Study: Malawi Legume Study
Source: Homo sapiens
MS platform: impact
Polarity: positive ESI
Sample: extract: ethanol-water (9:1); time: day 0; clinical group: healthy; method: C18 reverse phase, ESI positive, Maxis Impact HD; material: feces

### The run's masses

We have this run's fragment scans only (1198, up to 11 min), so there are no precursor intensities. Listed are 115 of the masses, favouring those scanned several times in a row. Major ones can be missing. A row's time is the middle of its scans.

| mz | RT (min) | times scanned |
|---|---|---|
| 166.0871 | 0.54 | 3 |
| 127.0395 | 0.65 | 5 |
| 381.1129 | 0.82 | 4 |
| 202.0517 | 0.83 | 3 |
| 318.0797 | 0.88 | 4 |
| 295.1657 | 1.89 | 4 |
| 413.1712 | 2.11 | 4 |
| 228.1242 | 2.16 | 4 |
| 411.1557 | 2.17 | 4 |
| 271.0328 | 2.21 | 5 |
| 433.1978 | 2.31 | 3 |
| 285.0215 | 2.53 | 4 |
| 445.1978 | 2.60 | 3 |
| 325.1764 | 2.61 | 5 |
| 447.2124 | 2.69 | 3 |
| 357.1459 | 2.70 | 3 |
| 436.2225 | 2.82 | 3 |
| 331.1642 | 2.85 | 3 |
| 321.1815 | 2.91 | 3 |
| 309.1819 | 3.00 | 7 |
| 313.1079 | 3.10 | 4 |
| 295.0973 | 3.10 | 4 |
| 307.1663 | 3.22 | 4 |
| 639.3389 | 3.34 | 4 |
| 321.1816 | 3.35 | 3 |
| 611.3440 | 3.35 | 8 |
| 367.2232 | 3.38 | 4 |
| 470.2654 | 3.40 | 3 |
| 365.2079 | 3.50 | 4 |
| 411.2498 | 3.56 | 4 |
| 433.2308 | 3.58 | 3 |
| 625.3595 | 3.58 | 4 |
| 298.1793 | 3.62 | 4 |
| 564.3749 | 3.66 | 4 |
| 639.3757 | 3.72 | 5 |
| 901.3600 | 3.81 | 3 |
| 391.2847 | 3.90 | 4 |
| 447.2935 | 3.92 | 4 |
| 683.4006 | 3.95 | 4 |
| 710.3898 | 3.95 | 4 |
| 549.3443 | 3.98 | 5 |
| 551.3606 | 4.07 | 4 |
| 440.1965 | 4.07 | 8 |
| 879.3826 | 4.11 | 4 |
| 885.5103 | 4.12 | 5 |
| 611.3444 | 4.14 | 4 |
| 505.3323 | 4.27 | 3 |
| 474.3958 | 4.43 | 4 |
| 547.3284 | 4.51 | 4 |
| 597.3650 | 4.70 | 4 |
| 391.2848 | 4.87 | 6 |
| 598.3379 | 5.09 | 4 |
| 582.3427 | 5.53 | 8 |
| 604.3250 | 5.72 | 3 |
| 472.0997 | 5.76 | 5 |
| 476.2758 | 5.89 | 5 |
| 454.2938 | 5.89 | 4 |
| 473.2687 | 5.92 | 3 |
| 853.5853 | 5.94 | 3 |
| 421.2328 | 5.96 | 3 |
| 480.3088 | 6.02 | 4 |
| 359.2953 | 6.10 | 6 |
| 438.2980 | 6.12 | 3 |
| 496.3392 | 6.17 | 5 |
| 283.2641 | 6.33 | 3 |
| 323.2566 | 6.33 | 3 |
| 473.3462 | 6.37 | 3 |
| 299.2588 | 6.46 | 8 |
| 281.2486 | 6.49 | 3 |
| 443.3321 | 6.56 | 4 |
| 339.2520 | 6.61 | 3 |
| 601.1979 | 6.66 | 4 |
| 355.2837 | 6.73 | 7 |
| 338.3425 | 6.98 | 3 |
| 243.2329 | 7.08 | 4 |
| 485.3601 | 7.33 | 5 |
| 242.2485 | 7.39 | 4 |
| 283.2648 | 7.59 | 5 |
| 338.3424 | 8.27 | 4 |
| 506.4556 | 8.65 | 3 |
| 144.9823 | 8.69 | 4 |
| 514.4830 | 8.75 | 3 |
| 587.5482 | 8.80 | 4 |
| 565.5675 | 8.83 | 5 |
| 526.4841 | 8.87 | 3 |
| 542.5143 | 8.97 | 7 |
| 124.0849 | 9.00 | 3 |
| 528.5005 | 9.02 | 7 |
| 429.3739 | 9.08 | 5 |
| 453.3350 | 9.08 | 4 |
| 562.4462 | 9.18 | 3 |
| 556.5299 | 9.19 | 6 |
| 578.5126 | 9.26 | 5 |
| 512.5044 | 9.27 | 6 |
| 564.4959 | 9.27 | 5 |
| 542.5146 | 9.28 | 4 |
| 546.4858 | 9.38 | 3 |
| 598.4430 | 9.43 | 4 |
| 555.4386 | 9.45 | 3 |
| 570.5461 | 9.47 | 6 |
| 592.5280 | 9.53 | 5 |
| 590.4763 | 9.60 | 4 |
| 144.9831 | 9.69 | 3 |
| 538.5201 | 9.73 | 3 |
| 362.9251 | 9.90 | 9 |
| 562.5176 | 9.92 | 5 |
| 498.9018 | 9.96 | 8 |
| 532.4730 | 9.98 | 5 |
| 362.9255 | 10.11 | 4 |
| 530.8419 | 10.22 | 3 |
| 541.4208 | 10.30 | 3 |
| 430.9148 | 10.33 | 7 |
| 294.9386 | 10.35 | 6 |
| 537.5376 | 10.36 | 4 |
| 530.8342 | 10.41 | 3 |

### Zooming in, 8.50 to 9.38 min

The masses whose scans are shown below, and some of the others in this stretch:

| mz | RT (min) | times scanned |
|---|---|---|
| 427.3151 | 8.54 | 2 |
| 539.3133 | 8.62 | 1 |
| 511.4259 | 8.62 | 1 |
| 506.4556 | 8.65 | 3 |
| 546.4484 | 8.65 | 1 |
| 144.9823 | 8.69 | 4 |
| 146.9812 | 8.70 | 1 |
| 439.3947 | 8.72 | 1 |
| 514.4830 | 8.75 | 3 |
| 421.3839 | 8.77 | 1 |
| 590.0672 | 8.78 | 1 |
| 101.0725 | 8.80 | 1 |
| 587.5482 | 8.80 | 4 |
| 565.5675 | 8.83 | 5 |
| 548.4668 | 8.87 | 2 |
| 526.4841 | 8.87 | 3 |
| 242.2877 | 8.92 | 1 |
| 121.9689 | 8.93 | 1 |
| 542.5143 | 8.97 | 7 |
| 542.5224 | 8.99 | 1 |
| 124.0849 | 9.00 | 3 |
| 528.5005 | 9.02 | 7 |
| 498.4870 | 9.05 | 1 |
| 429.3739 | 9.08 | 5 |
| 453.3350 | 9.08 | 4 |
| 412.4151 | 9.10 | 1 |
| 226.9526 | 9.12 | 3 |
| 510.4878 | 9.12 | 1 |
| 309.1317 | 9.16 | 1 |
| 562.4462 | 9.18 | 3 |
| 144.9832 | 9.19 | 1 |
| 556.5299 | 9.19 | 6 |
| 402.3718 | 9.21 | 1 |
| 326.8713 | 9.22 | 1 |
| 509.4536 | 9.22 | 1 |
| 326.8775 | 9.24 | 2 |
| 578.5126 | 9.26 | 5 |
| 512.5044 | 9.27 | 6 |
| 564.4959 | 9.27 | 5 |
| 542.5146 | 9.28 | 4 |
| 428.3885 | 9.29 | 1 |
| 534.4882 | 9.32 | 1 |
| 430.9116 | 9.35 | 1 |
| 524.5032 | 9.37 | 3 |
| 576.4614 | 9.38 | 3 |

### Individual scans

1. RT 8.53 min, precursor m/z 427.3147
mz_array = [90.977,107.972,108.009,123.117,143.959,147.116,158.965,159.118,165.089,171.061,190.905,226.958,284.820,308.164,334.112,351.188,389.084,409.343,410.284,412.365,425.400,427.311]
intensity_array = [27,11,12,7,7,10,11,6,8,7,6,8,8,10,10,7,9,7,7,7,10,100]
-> Small ions: 159.118 C12H15+, 123.117 C9H15+.

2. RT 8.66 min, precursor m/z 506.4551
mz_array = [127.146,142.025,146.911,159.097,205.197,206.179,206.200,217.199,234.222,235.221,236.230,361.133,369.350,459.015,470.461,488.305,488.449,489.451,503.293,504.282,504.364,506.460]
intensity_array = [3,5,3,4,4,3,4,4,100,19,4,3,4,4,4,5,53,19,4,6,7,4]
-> Tentatively the lipid Cer 32:3;O2 (C32H59NO3, [M+H]+). A better scan would help confirm this. Estimated probability 0.63.
Peak assignments: 234.222: C16H28N+; 488.449: C32H58NO2+; 506.460: C32H60NO3+ precursor

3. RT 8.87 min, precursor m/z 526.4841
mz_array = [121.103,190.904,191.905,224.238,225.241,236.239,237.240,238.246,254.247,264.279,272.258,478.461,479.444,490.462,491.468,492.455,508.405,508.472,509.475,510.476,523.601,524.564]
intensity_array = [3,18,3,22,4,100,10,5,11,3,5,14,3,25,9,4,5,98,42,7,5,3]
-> Ion formula C32H64NO4+; adduct and structure open. Estimated probability 1.00.
Peak assignments: 224.238: C15H30N+; 236.239: C16H30N+; 254.247: C16H32NO+; 272.258: C16H34NO2+; 478.461: C31H60NO2+; 490.462: C32H60NO2+; 508.472: C32H62NO3+

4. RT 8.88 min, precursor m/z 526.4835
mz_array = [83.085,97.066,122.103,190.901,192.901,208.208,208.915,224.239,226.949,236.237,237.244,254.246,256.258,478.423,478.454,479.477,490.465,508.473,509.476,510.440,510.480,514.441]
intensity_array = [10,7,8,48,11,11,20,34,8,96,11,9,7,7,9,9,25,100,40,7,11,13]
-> Ion formula C32H64NO4+; adduct and structure open. Estimated probability 0.99.
Peak assignments: 83.085: C6H11+; 97.066: C6H9O+; 208.208: C14H26N+; 224.239: C15H30N+; 236.237: C16H30N+; 254.246: C16H32NO+; 478.423: C30H56NO3+; 490.465: C32H60NO2+; 508.473: C32H62NO3+

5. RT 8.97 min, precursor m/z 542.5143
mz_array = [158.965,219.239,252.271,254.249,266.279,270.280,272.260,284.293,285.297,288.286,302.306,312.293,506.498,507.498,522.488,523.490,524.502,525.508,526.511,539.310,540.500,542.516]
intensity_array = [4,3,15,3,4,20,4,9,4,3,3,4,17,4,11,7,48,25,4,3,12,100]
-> Likely formula C33H67NO4 ([M+H]+, ion C33H68NO4+). Estimated probability 0.94.
Peak assignments: 254.249: C16H32NO+; 270.280: C17H36NO+; 272.260: C16H34NO2+; 284.293: C18H38NO+; 302.306: C18H40NO2+; 524.502: C33H66NO3+; 542.516: C33H68NO4+ precursor

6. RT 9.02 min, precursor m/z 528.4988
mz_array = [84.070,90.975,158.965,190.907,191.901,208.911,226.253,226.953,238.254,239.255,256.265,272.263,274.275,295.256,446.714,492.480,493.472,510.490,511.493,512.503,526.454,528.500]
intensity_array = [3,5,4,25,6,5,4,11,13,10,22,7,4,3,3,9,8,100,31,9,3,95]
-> Tentatively the lipid Cer 32:0;O3 (C32H65NO4, [M+H]+). Estimated probability 0.51.
Peak assignments: 238.254: C16H32N+; 256.265: C16H34NO+; 492.480: C32H62NO2+; 510.490: C32H64NO3+; 528.500: C32H66NO4+ precursor

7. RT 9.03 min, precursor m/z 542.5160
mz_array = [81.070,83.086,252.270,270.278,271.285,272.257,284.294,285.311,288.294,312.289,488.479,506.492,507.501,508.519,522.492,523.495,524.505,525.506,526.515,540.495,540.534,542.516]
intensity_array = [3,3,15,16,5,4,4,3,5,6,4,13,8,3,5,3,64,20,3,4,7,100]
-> Likely formula C33H67NO4 ([M+H]+, ion C33H68NO4+). Estimated probability 0.95.
Peak assignments: 81.070: C6H9+; 83.086: C6H11+; 252.270: C17H34N+; 270.278: C17H36NO+; 272.257: C16H34NO2+; 284.294: C18H38NO+; 312.289: C19H38NO2+; 506.492: C33H64NO2+; 524.505: C33H66NO3+; 542.516: C33H68NO4+ precursor

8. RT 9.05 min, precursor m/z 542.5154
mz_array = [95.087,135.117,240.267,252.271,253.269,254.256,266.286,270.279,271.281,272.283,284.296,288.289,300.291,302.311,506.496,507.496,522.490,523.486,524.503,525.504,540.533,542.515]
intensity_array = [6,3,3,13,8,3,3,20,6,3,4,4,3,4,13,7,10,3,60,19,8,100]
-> Likely formula C33H67NO4 ([M+H]+, ion C33H68NO4+). Estimated probability 0.94.
Peak assignments: 95.087: C7H11+; 135.117: C10H15+; 240.267: C16H34N+; 266.286: C18H36N+; 270.279: C17H36NO+; 284.296: C18H38NO+; 288.289: C17H38NO2+; 300.291: C18H38NO2+; 506.496: C33H64NO2+; 524.503: C33H66NO3+; 542.515: C33H68NO4+ precursor

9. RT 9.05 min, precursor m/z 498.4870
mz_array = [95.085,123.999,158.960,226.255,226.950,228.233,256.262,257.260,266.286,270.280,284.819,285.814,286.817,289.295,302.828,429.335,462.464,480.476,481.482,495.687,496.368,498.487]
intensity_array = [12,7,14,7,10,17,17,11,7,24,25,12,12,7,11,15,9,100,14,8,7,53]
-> Likely formula C31H63NO3 ([M+H]+, ion C31H64NO3+). Estimated probability 0.82.
Peak assignments: 95.085: C7H11+; 228.233: C14H30NO+; 256.262: C16H34NO+; 266.286: C18H36N+; 270.280: C17H36NO+; 462.464: C31H60NO+; 480.476: C31H62NO2+; 498.487: C31H64NO3+ precursor

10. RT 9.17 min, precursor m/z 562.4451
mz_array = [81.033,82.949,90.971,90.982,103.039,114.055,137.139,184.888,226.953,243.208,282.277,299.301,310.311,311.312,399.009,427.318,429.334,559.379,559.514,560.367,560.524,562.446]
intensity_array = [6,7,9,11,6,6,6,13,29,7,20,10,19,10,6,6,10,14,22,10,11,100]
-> Small ions: 114.055 C5H8NO2+, 103.039 C4H7O3+.

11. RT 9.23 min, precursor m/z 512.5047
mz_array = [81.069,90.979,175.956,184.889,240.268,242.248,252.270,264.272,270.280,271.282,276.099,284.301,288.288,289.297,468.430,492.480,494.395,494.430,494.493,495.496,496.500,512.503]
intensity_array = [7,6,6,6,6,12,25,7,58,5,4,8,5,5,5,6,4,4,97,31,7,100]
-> Likely formula C32H65NO3 ([M+H]+, ion C32H66NO3+). Estimated probability 0.95.
Peak assignments: 240.268: C16H34N+; 242.248: C15H32NO+; 252.270: C17H34N+; 270.280: C17H36NO+; 288.288: C17H38NO2+; 494.493: C32H64NO2+; 512.503: C32H66NO3+ precursor

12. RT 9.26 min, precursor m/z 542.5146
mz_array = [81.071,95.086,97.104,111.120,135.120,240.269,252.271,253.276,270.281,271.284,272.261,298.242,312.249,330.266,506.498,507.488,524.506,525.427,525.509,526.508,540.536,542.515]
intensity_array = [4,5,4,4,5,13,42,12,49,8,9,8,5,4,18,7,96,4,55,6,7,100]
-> Likely formula C33H67NO4 ([M+H]+, ion C33H68NO4+). Estimated probability 0.97.
Peak assignments: 81.071: C6H9+; 95.086: C7H11+; 240.269: C16H34N+; 252.271: C17H34N+; 270.281: C17H36NO+; 272.261: C16H34NO2+; 330.266: C18H36NO4+; 524.506: C33H66NO3+; 542.515: C33H68NO4+ precursor

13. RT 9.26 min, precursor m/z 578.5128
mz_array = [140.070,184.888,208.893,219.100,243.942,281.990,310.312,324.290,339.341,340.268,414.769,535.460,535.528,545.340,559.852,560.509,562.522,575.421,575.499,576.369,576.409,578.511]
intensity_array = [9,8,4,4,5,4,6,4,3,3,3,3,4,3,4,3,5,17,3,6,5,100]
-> Ion formula C34H69NNaO4+; adduct and structure open. Another ion of the same compound would help confirm this.

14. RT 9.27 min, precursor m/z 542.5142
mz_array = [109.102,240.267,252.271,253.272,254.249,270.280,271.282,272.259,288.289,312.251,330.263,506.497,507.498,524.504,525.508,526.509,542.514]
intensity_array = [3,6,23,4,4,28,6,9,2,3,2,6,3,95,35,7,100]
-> Likely formula C33H67NO4 ([M+H]+, ion C33H68NO4+). Estimated probability 1.00.
Peak assignments: 240.267: C16H34N+; 252.271: C17H34N+; 270.280: C17H36NO+; 272.259: C16H34NO2+; 506.497: C33H64NO2+; 524.504: C33H66NO3+; 542.514: C33H68NO4+ precursor

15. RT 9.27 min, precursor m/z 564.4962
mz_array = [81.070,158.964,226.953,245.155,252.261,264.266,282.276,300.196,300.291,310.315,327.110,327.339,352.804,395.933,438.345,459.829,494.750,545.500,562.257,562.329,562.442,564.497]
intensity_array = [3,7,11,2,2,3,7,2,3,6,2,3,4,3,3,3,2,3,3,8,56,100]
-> Elutes with scan 12, and together they fit one molecule, C33H67NO4, as [M+H]+ there and [M+Na]+ here. That would make the ion C33H67NNaO4+.

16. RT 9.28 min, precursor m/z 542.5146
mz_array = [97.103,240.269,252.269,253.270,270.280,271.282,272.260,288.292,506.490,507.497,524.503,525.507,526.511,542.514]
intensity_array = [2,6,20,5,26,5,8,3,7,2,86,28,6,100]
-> Likely formula C33H67NO4 ([M+H]+, ion C33H68NO4+). Estimated probability 1.00. Likely class: Sphingolipids.
Peak assignments: 240.269: C16H34N+; 252.269: C17H34N+; 270.280: C17H36NO+; 272.260: C16H34NO2+; 506.490: C33H64NO2+; 524.503: C33H66NO3+; 542.514: C33H68NO4+ precursor

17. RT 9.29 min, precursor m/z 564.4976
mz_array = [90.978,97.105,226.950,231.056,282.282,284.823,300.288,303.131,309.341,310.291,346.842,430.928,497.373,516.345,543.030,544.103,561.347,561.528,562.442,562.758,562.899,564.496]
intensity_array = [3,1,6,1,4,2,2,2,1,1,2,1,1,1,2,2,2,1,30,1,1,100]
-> Elutes with scan 12, and the two masses fit one molecule, C33H67NO4, as [M+H]+ there and [M+Na]+ here. That would make the ion C33H67NNaO4+.

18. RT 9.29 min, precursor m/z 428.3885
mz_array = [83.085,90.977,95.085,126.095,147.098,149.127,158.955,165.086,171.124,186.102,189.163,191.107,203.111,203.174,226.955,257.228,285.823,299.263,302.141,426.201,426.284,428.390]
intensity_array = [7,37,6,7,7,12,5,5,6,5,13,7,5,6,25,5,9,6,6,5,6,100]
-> Small ions: 83.085 C6H11+.

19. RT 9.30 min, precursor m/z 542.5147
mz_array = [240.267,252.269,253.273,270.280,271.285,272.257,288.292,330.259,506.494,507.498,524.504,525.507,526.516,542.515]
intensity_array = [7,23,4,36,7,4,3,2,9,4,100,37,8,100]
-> Likely formula C33H67NO4 ([M+H]+, ion C33H68NO4+). Estimated probability 1.00.
Peak assignments: 240.267: C16H34N+; 252.269: C17H34N+; 270.280: C17H36NO+; 506.494: C33H64NO2+; 524.504: C33H66NO3+; 542.515: C33H68NO4+ precursor

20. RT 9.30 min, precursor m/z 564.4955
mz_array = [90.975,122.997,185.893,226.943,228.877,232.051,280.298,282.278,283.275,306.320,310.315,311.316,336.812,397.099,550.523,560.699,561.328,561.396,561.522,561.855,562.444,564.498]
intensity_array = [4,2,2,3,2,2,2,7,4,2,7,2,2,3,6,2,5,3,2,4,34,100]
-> Appears at about the same time as scan 12, and together they fit one molecule, C33H67NO4, as [M+H]+ there and [M+Na]+ here. So this ion is probably C33H67NNaO4+.

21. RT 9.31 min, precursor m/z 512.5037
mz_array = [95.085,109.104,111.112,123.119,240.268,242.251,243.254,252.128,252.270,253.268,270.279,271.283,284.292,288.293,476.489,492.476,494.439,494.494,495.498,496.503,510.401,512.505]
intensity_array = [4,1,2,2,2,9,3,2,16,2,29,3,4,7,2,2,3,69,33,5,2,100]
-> Likely formula C32H65NO3 ([M+H]+, ion C32H66NO3+). Estimated probability 0.98. Likely class: Sphingolipids.
Peak assignments: 95.085: C7H11+; 252.270: C17H34N+; 270.279: C17H36NO+; 494.494: C32H64NO2+; 512.505: C32H66NO3+ precursor

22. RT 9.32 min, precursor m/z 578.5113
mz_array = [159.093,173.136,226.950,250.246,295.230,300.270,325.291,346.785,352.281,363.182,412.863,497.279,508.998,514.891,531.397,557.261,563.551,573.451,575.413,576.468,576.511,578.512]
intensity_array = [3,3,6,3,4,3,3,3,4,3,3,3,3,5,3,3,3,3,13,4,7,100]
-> Ion formula C34H69NNaO4+; adduct and structure open. Another ion of the same compound would help confirm this.

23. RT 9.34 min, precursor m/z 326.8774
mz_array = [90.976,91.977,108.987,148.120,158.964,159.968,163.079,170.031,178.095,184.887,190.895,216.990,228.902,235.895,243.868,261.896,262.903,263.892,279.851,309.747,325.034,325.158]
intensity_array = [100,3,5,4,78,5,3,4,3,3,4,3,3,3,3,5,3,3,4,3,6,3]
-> Likely salt cluster ion: C2H4O4Cl2F3Na3K+. Estimated probability 0.97.

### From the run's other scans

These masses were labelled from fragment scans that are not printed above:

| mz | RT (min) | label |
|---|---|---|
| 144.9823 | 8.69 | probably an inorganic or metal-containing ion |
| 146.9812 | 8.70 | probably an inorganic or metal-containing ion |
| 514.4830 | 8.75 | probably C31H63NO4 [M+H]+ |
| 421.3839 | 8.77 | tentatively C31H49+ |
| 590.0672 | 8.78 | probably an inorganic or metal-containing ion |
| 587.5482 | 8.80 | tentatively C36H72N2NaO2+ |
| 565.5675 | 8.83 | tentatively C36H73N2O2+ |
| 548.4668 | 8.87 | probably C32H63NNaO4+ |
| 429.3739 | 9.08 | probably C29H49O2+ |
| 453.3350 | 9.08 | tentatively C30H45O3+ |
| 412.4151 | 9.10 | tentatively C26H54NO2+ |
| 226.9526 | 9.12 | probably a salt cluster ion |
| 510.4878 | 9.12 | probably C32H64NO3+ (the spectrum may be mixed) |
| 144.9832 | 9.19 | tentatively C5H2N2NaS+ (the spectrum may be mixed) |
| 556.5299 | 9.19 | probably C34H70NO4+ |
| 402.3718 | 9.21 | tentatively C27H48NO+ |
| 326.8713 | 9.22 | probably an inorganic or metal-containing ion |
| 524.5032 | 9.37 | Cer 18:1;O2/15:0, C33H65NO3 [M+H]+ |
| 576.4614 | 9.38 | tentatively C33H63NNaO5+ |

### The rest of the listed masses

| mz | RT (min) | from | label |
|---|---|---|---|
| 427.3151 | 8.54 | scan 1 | no label |
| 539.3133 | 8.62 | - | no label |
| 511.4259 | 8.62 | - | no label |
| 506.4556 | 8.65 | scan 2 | tentatively Cer 32:3;O2, C32H59NO3 [M+H]+ |
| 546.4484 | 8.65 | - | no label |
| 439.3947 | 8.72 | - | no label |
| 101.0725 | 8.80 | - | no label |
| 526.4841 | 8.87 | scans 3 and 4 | C32H64NO4+ |
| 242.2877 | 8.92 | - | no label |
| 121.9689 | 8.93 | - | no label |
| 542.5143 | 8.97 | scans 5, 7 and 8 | probably C33H67NO4 [M+H]+ |
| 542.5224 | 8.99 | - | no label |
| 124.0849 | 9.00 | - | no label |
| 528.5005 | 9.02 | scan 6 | tentatively Cer 32:0;O3, C32H65NO4 [M+H]+ |
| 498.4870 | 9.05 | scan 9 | probably C31H63NO3 [M+H]+ |
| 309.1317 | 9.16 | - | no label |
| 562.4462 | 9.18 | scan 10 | no label |
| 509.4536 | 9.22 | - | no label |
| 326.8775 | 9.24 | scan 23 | probably a salt cluster ion |
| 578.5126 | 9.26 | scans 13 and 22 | probably C34H69NNaO4+ |
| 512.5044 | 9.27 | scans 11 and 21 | probably C32H65NO3 [M+H]+ |
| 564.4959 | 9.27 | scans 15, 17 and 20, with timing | probably [M+Na]+ of the molecule that gives 542.5146 (C33H67NO4) |
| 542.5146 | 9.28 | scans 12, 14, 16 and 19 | probably C33H67NO4 [M+H]+ |
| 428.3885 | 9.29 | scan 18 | no label |
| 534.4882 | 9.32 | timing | probably [M+Na]+ of the molecule that gives 512.5044 (C32H65NO3) |
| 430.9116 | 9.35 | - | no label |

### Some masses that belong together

- At 9.27 min, 2 masses probably come from one molecule, C32H65NO3: 512.5044 [M+H]+ and 534.4882 [M+Na]+.
- At 9.28 min, 2 masses probably come from one molecule, C33H67NO4: 542.5146 [M+H]+ and 564.4959 [M+Na]+.